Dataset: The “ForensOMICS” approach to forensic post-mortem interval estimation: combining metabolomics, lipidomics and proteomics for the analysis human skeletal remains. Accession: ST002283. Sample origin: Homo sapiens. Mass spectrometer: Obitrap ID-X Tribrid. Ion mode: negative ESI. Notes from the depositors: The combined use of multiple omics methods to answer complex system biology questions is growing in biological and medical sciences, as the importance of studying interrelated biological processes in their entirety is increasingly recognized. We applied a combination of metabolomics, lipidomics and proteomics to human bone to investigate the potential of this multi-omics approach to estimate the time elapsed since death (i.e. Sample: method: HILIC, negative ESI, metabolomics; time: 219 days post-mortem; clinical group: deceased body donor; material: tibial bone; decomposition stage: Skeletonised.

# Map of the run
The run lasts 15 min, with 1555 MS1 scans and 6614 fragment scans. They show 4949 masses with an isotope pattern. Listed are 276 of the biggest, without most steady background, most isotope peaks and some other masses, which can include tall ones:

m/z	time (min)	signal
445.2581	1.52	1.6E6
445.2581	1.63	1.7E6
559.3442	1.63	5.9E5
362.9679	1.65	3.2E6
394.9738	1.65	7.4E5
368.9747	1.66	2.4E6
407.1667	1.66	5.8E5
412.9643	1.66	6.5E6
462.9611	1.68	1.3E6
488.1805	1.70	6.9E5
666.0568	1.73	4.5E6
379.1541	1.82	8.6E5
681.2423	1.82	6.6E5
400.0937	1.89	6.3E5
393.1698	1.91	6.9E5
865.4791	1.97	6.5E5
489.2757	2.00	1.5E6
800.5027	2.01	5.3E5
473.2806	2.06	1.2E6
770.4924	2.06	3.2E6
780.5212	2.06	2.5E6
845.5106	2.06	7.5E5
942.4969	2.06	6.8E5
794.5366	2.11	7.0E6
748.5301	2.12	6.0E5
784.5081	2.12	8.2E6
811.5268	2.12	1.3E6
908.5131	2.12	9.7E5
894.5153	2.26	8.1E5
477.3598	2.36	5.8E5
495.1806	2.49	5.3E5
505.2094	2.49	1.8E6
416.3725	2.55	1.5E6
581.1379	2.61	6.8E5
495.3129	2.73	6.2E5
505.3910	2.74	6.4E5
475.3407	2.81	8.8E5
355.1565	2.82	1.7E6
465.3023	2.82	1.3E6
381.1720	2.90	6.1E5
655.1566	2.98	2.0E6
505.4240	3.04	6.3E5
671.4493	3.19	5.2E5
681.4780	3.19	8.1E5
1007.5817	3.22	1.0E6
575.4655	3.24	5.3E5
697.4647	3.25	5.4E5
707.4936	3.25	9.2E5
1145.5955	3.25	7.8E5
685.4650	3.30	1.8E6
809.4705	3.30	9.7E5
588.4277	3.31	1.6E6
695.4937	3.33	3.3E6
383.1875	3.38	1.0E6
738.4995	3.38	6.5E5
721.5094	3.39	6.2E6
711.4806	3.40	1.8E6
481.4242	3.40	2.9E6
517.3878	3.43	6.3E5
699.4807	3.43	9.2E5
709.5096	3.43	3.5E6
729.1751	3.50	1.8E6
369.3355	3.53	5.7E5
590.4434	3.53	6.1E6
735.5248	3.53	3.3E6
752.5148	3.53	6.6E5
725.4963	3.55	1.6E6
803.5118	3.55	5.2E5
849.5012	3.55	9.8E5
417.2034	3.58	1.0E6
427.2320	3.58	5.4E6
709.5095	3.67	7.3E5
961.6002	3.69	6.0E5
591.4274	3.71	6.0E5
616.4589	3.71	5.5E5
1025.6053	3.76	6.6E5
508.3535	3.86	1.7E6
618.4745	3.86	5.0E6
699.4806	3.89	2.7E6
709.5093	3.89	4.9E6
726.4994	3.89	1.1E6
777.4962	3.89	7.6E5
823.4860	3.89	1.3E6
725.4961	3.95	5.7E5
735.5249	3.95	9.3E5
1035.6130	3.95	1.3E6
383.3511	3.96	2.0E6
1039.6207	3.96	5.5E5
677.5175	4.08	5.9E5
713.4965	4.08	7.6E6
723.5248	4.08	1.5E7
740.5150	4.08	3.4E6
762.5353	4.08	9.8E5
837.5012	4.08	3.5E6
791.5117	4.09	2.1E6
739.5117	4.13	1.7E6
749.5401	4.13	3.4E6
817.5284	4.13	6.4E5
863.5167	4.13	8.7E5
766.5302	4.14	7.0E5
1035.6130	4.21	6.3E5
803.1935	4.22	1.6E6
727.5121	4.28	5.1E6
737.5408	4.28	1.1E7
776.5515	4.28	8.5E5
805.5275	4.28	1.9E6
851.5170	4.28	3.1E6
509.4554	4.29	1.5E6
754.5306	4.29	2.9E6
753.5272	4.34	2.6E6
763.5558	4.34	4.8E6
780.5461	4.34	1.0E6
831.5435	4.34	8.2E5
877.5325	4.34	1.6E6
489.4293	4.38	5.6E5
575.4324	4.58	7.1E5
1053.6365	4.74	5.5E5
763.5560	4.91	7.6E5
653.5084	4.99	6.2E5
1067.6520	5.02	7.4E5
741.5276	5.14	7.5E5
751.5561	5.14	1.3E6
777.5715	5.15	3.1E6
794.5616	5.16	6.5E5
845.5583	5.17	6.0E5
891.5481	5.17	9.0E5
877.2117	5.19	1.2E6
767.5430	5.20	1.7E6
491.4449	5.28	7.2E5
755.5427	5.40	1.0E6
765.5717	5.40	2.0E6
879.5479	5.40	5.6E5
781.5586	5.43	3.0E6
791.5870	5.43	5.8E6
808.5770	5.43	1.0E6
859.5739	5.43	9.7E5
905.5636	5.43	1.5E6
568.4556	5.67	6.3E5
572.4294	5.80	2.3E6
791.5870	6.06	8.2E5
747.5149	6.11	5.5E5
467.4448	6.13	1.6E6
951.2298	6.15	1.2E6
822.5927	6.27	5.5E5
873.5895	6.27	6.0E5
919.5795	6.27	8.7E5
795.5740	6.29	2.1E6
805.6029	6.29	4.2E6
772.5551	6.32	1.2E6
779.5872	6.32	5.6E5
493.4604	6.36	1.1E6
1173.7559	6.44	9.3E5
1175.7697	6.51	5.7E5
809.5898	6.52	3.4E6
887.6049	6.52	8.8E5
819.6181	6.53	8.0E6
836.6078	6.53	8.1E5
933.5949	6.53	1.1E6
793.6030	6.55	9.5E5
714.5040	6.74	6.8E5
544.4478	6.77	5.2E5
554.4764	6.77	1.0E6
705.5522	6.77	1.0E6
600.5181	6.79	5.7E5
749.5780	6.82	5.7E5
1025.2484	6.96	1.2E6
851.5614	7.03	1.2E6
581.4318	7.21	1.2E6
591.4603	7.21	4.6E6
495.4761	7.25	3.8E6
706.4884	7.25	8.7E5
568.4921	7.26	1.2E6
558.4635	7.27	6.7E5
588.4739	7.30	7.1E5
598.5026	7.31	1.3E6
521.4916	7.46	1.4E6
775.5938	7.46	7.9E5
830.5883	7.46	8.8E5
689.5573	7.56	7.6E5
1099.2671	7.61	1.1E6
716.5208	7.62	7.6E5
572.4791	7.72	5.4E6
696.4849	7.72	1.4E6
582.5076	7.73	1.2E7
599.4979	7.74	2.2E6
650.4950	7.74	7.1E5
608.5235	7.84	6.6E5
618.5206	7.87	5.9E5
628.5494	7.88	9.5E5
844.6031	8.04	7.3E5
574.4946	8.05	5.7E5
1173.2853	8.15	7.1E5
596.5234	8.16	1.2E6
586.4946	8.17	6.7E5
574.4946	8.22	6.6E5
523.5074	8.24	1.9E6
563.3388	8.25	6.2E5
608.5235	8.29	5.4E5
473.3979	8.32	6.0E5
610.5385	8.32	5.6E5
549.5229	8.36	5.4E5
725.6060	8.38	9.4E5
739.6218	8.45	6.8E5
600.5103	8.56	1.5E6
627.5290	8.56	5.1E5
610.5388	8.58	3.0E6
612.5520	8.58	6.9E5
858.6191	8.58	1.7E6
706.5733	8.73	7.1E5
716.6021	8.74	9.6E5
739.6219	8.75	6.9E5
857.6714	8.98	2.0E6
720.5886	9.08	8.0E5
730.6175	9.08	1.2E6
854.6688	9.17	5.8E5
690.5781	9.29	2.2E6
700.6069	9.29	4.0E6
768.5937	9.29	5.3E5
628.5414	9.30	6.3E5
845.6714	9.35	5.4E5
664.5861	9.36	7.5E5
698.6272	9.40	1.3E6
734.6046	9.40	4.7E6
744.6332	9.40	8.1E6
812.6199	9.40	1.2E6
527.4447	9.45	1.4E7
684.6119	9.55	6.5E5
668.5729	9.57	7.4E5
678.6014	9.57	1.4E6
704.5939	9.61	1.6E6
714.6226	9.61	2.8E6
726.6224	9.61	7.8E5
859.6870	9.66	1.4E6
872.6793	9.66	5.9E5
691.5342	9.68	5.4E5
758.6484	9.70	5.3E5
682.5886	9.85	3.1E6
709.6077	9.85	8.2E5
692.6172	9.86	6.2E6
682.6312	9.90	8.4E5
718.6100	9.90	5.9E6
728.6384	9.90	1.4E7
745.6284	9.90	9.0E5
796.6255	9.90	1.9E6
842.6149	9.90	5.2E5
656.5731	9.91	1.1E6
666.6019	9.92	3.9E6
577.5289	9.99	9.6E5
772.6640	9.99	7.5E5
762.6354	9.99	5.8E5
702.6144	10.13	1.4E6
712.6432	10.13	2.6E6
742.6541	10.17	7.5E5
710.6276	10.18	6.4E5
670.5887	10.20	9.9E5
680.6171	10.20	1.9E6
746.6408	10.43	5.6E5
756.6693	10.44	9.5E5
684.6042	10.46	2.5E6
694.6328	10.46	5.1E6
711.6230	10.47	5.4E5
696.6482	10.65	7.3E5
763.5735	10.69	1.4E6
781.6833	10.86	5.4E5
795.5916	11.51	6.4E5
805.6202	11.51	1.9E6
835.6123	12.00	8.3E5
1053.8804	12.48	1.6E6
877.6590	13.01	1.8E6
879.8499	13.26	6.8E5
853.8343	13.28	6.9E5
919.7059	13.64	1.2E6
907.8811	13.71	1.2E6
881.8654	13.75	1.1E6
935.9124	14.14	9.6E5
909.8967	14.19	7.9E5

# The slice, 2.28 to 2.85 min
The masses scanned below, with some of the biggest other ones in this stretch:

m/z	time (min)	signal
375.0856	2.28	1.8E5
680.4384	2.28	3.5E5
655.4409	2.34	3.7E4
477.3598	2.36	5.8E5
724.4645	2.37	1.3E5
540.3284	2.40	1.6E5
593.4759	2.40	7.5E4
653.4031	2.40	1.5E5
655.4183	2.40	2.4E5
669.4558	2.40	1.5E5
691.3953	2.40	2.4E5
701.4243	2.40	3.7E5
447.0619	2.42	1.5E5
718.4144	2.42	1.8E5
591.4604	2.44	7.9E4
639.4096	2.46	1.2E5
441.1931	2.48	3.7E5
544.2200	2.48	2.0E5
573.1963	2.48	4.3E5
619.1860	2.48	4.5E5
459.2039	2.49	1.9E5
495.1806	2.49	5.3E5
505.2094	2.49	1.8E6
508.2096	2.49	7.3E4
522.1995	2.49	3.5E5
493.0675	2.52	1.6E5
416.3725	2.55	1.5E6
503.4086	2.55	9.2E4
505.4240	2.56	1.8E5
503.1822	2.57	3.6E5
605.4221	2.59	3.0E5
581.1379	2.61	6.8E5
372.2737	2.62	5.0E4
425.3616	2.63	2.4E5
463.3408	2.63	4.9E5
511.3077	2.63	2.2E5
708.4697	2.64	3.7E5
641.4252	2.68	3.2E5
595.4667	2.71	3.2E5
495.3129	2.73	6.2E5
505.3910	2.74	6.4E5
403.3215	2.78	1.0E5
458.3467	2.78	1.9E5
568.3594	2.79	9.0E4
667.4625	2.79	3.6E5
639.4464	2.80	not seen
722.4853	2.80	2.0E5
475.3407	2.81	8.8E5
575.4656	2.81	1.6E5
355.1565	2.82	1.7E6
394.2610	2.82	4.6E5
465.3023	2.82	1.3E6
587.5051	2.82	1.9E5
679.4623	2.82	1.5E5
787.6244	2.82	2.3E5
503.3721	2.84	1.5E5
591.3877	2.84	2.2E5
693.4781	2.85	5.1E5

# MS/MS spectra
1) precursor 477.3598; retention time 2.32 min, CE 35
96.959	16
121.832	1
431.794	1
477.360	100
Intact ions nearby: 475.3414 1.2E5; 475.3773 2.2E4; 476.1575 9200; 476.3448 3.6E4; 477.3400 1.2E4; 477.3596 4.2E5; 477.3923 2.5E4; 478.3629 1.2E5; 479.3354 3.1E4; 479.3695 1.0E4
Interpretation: Best ion formula, uncertain: C29H49O5-. This ion alone may not settle the call.

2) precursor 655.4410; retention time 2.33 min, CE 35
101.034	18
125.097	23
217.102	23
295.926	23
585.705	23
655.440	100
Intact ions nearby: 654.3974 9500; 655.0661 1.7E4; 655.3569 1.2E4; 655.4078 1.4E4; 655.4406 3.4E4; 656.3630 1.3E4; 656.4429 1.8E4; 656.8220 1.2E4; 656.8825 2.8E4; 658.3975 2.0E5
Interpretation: Ion formula C36H63O10-; adduct and structure open. A better scan would help confirm this. The spectrum may be mixed.

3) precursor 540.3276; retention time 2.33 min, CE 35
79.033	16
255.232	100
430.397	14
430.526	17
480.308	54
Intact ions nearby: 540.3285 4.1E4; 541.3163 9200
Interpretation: Fragments are those of a lysophosphatidylcholine. Mass fits LPC 16:0, C24H50NO7P, as [M+HCOO]-.
Fragment ions: 480.308: C23H47NO7P- (C2H4O2 lost); 255.232: C16H31O2-

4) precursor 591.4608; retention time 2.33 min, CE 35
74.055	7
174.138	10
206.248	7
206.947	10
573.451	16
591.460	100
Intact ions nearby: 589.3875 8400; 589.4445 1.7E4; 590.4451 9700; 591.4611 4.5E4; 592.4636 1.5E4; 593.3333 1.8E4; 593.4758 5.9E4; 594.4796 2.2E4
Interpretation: Best ion formula, uncertain: C36H63O6-.

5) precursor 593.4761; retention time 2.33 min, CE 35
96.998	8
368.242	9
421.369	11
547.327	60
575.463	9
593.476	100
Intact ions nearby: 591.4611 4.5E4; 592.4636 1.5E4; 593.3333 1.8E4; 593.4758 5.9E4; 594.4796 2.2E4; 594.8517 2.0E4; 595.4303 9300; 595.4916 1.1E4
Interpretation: Ion formula C36H65O6-; adduct and structure open. A better scan would help confirm this.

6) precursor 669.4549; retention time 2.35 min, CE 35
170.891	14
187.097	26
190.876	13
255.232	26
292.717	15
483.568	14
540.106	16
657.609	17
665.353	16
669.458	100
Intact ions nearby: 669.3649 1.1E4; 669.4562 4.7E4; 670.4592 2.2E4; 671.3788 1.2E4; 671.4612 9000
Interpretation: Ion formula C37H65O10-; adduct and structure open. A better scan would help confirm this.

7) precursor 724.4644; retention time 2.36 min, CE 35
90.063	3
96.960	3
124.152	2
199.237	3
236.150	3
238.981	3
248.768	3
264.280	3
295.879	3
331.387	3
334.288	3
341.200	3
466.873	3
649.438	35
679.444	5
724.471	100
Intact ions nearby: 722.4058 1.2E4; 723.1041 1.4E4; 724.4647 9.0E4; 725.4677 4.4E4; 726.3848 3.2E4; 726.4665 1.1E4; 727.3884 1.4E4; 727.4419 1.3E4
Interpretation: Neutral losses: CH3NO to 679.444. Candidate ion formulas, none certain: C39H66NO11-, score 0.41; C36H70NO11S-, score 0.22. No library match.

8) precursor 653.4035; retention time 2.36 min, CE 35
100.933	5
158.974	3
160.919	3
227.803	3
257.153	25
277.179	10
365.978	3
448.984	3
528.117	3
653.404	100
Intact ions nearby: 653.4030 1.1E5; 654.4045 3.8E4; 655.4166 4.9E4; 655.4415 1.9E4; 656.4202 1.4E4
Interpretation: Ion C39H57O8-, likely [M-H]- of C39H58O8; structure open. A better scan would help confirm this.
Possible structures for C39H58O8 [M-H]- (probability): CC(C)(C)c1cc(C=CC(=O)OCC(CO)(CO)COC(=O)CCc2cc(C(C)(C)C)c(O)c(C(C)(C)C)c2)cc(C(C)(C)C)c1O (in silico) 0.15; not listed 0.85
Fragment ions: 653.404: precursor; 277.179: C17H25O3-; 257.153: C17H21O2-

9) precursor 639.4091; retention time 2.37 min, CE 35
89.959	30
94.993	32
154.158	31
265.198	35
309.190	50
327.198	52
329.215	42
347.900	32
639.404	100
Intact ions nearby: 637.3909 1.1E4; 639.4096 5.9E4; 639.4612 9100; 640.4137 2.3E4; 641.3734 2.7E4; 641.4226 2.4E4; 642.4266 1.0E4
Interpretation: Best ion formula, uncertain: C35H59O10-. This ion alone may not settle the call.

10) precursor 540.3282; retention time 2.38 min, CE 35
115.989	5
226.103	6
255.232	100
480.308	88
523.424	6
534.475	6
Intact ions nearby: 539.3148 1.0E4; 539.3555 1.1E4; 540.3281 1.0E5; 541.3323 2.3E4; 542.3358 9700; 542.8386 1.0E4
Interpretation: lysophosphatidylcholine; LPC 16:0; C24H50NO7P; [M+HCOO]-. The spectrum gives chain length, not branching or attachment site.
Fragment ions: 480.308: C23H47NO7P- (C2H4O2 lost); 255.232: C16H31O2-

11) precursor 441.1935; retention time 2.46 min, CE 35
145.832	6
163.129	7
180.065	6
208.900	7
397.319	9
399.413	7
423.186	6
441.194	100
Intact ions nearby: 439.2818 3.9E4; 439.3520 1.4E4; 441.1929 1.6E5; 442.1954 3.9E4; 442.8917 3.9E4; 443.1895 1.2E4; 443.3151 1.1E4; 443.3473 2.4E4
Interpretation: Best ion formula, uncertain: C23H26FN4O4-.

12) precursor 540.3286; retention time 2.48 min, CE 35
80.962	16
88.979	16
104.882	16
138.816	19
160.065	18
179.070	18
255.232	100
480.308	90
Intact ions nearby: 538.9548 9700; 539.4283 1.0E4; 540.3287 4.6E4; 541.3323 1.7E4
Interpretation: [M+HCOO]- of LPC 16:0, C24H50NO7P (rule-based lipid annotation). Branching and the place of the chain on the backbone are not determined.
Fragment ions: 480.308: C23H47NO7P- (C2H4O2 lost); 255.232: C16H31O2-; 179.070: C10H11O3-

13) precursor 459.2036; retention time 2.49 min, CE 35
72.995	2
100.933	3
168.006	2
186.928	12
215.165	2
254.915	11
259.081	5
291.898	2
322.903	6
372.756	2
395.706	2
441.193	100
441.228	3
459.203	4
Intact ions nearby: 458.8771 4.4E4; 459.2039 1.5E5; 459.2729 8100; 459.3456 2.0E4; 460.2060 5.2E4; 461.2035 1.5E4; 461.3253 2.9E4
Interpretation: Neutral losses: H2O to 441.193. Candidate ion formulas, none certain: C25H31O8-, score 0.67; C26H27N4O4-, score 0.20; C23H28FN4O5-, score 0.09. The first would be C25H32O8 as [M-H]-. Under C25H31O8-: assigned product ions: 441.193 C25H29O7-, 259.081 C11H15O7-. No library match.

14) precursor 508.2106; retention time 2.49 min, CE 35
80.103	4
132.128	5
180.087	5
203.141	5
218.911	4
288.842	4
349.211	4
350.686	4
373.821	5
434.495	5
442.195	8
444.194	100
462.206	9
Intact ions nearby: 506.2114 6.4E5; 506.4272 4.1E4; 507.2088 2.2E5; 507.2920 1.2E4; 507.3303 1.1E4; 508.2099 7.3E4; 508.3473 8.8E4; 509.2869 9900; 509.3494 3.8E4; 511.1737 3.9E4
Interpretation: Neutral losses: CH2O2 + H2O to 444.194. Candidate ion formulas, none certain: C24H34N3O7S-, score 0.17. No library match. The spectrum may be mixed.

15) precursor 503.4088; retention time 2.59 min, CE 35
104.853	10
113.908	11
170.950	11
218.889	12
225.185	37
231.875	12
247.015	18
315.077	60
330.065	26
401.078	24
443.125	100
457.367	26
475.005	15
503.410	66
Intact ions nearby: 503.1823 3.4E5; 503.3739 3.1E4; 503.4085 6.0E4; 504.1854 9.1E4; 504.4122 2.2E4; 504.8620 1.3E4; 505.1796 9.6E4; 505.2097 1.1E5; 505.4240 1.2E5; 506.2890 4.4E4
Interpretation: Best ion formula, uncertain: C32H55O4-. This ion alone may not settle the call. The spectrum may be mixed.

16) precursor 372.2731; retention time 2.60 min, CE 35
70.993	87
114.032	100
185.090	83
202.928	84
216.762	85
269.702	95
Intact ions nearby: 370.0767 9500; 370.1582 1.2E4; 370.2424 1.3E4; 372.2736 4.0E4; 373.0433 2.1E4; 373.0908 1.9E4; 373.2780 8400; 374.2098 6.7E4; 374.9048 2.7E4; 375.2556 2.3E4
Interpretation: Best ion formula, uncertain: C20H38NO5-. A better scan would help confirm this. Much of the strong signal is not assigned to this ion.

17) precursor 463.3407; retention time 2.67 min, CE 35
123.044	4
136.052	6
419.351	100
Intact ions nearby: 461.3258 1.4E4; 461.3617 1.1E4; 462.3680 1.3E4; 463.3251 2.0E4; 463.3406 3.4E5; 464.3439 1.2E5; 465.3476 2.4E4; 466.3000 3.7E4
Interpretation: Ion formula C28H47O5-; adduct and structure open. Likely class: Prenol lipids.
Fragment ions: 419.351: C27H47O3- (CO2 lost); 123.044: C7H7O2-

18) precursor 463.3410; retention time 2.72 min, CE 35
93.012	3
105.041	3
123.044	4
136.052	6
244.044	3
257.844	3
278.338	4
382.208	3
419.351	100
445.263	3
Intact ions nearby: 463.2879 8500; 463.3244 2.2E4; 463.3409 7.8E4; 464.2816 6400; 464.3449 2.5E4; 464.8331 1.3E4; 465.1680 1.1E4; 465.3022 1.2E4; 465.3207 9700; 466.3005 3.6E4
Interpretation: Ion formula C28H47O5-; adduct and structure open. Likely class: Prenol lipids.
Fragment ions: 419.351: C27H47O3- (CO2 lost)

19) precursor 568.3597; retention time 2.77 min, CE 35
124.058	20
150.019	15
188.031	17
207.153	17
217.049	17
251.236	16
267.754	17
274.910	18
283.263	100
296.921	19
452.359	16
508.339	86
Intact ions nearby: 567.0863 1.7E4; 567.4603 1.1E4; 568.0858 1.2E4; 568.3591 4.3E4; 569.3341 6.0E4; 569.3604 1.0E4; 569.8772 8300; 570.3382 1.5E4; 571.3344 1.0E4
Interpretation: Lipid: LPC 18:0 (C26H54NO7P, [M+HCOO]-).
Fragment ions: 508.339: C25H51NO7P- (C2H4O2 lost); 283.263: C18H35O2-; 251.236: C17H31O-; 188.031: C3H11NO6P-; 150.019: C7H4NO3-

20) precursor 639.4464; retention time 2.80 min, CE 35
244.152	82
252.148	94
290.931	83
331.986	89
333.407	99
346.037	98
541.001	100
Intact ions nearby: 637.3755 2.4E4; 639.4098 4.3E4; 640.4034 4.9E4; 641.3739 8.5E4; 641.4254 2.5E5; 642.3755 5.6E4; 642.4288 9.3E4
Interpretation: Ion formula C36H63O9-; adduct and structure open. A better scan would help confirm this. Much of the strong signal is not assigned to this ion.

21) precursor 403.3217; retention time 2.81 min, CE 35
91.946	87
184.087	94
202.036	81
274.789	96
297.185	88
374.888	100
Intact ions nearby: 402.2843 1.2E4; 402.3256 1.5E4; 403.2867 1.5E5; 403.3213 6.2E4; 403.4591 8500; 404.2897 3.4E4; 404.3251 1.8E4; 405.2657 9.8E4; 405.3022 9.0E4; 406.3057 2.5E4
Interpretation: Best ion formula, uncertain: C26H43O3-. This ion alone may not settle the call. Much of the strong signal is not assigned to this ion. The spectrum may be mixed.

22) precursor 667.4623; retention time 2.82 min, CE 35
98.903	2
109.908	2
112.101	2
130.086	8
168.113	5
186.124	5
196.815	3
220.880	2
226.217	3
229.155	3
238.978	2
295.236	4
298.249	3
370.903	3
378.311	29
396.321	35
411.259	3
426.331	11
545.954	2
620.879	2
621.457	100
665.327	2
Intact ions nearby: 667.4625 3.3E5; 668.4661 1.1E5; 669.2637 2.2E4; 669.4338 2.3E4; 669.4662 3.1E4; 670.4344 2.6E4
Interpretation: Best ion formula, uncertain: C35H63N4O8-.
Fragment ions: 621.457: C34H61N4O6- (CH2O2 lost); 426.331: C23H44N3O4-; 396.321: C22H42N3O3-; 378.311: C22H40N3O2-; 186.124: C8H16N3O2-; 168.113: C8H14N3O-; 130.086: C6H12NO2-

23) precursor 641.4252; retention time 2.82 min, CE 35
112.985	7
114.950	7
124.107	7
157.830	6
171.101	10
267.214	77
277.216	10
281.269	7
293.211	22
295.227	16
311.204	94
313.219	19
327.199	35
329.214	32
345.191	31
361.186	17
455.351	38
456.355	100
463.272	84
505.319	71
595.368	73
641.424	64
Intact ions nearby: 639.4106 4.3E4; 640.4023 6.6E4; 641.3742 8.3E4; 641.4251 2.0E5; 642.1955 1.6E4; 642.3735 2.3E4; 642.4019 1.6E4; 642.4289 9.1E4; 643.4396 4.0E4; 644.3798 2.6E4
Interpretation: Best ion formula, uncertain: C36H65O5S2-.
Fragment ions: 641.424: precursor; 455.351: C27H51O3S-; 361.186: C18H33O3S2-; 327.199: C18H31O3S-; 295.227: C18H31O3-; 293.211: C18H29O3-; 277.216: C18H29O2-; 267.214: C17H31S-; 171.101: C9H15O3-

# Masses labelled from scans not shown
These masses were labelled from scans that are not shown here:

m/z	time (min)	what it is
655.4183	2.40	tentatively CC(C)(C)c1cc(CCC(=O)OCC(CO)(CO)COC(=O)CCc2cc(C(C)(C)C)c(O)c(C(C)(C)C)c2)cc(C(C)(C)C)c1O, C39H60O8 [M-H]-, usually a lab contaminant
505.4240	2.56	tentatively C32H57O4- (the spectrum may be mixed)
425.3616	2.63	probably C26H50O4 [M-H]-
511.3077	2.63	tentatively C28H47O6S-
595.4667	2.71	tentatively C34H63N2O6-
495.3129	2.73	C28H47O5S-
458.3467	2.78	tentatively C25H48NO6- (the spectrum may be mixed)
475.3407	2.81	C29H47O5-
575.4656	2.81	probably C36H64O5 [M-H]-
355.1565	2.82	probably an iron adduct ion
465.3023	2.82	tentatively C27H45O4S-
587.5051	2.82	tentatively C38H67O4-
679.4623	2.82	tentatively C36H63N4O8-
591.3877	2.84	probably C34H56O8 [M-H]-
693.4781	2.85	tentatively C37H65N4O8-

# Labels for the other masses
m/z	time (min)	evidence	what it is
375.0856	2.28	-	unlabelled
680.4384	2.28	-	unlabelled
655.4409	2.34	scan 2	probably C36H63O10- (the spectrum may be mixed)
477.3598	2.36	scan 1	tentatively C29H49O5-
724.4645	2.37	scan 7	unlabelled
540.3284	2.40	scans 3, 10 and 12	LPC 16:0, C24H50NO7P [M+HCOO]-
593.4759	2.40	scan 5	probably C36H65O6-
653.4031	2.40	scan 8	probably C39H58O8 [M-H]-
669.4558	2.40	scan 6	probably C37H65O10-
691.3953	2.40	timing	probably [M+Cl]- of the molecule that gives 655.4183 (C39H60O8), usually a lab contaminant
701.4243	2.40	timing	probably [M+HCOO]- of the molecule that gives 655.4183 (C39H60O8), usually a lab contaminant
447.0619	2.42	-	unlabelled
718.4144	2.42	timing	probably [M+NO3]- of the molecule that gives 655.4183 (C39H60O8), usually a lab contaminant
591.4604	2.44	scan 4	tentatively C36H63O6-
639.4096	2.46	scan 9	tentatively C35H59O10-
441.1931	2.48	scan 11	tentatively C23H26FN4O4-
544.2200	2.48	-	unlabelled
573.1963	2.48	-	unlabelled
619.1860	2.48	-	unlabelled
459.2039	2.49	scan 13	unlabelled
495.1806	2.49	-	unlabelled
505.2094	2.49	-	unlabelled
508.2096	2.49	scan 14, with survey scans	probably an isotope peak of 505.2094
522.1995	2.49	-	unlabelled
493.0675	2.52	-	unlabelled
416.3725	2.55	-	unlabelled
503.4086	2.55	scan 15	tentatively C32H55O4- (the spectrum may be mixed)
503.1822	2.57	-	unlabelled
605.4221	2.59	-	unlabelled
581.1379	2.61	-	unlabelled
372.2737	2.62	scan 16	tentatively C20H38NO5- (the spectrum may be mixed)
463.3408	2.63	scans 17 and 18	C28H47O5-
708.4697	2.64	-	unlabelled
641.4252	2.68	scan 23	tentatively C36H65O5S2-
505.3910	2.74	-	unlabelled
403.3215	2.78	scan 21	tentatively C26H43O3- (the spectrum may be mixed)
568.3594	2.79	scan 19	LPC 18:0, C26H54NO7P [M+HCOO]-
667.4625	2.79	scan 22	tentatively C35H63N4O8-
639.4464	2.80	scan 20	probably C36H63O9- (the spectrum may be mixed) (not in the survey scan, so doubtful)
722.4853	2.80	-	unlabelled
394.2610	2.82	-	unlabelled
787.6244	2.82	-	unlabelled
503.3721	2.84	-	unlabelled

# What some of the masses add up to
- At 2.40 min, 4 masses probably come from one molecule, tentatively CC(C)(C)c1cc(CCC(=O)OCC(CO)(CO)COC(=O)CCc2cc(C(C)(C)C)c(O)c(C(C)(C)C)c2)cc(C(C)(C)C)c1O (C39H60O8), usually a lab contaminant: 655.4183 [M-H]-, 701.4243 [M+HCOO]-, 691.3953 [M+Cl]- and 718.4144 [M+NO3]-.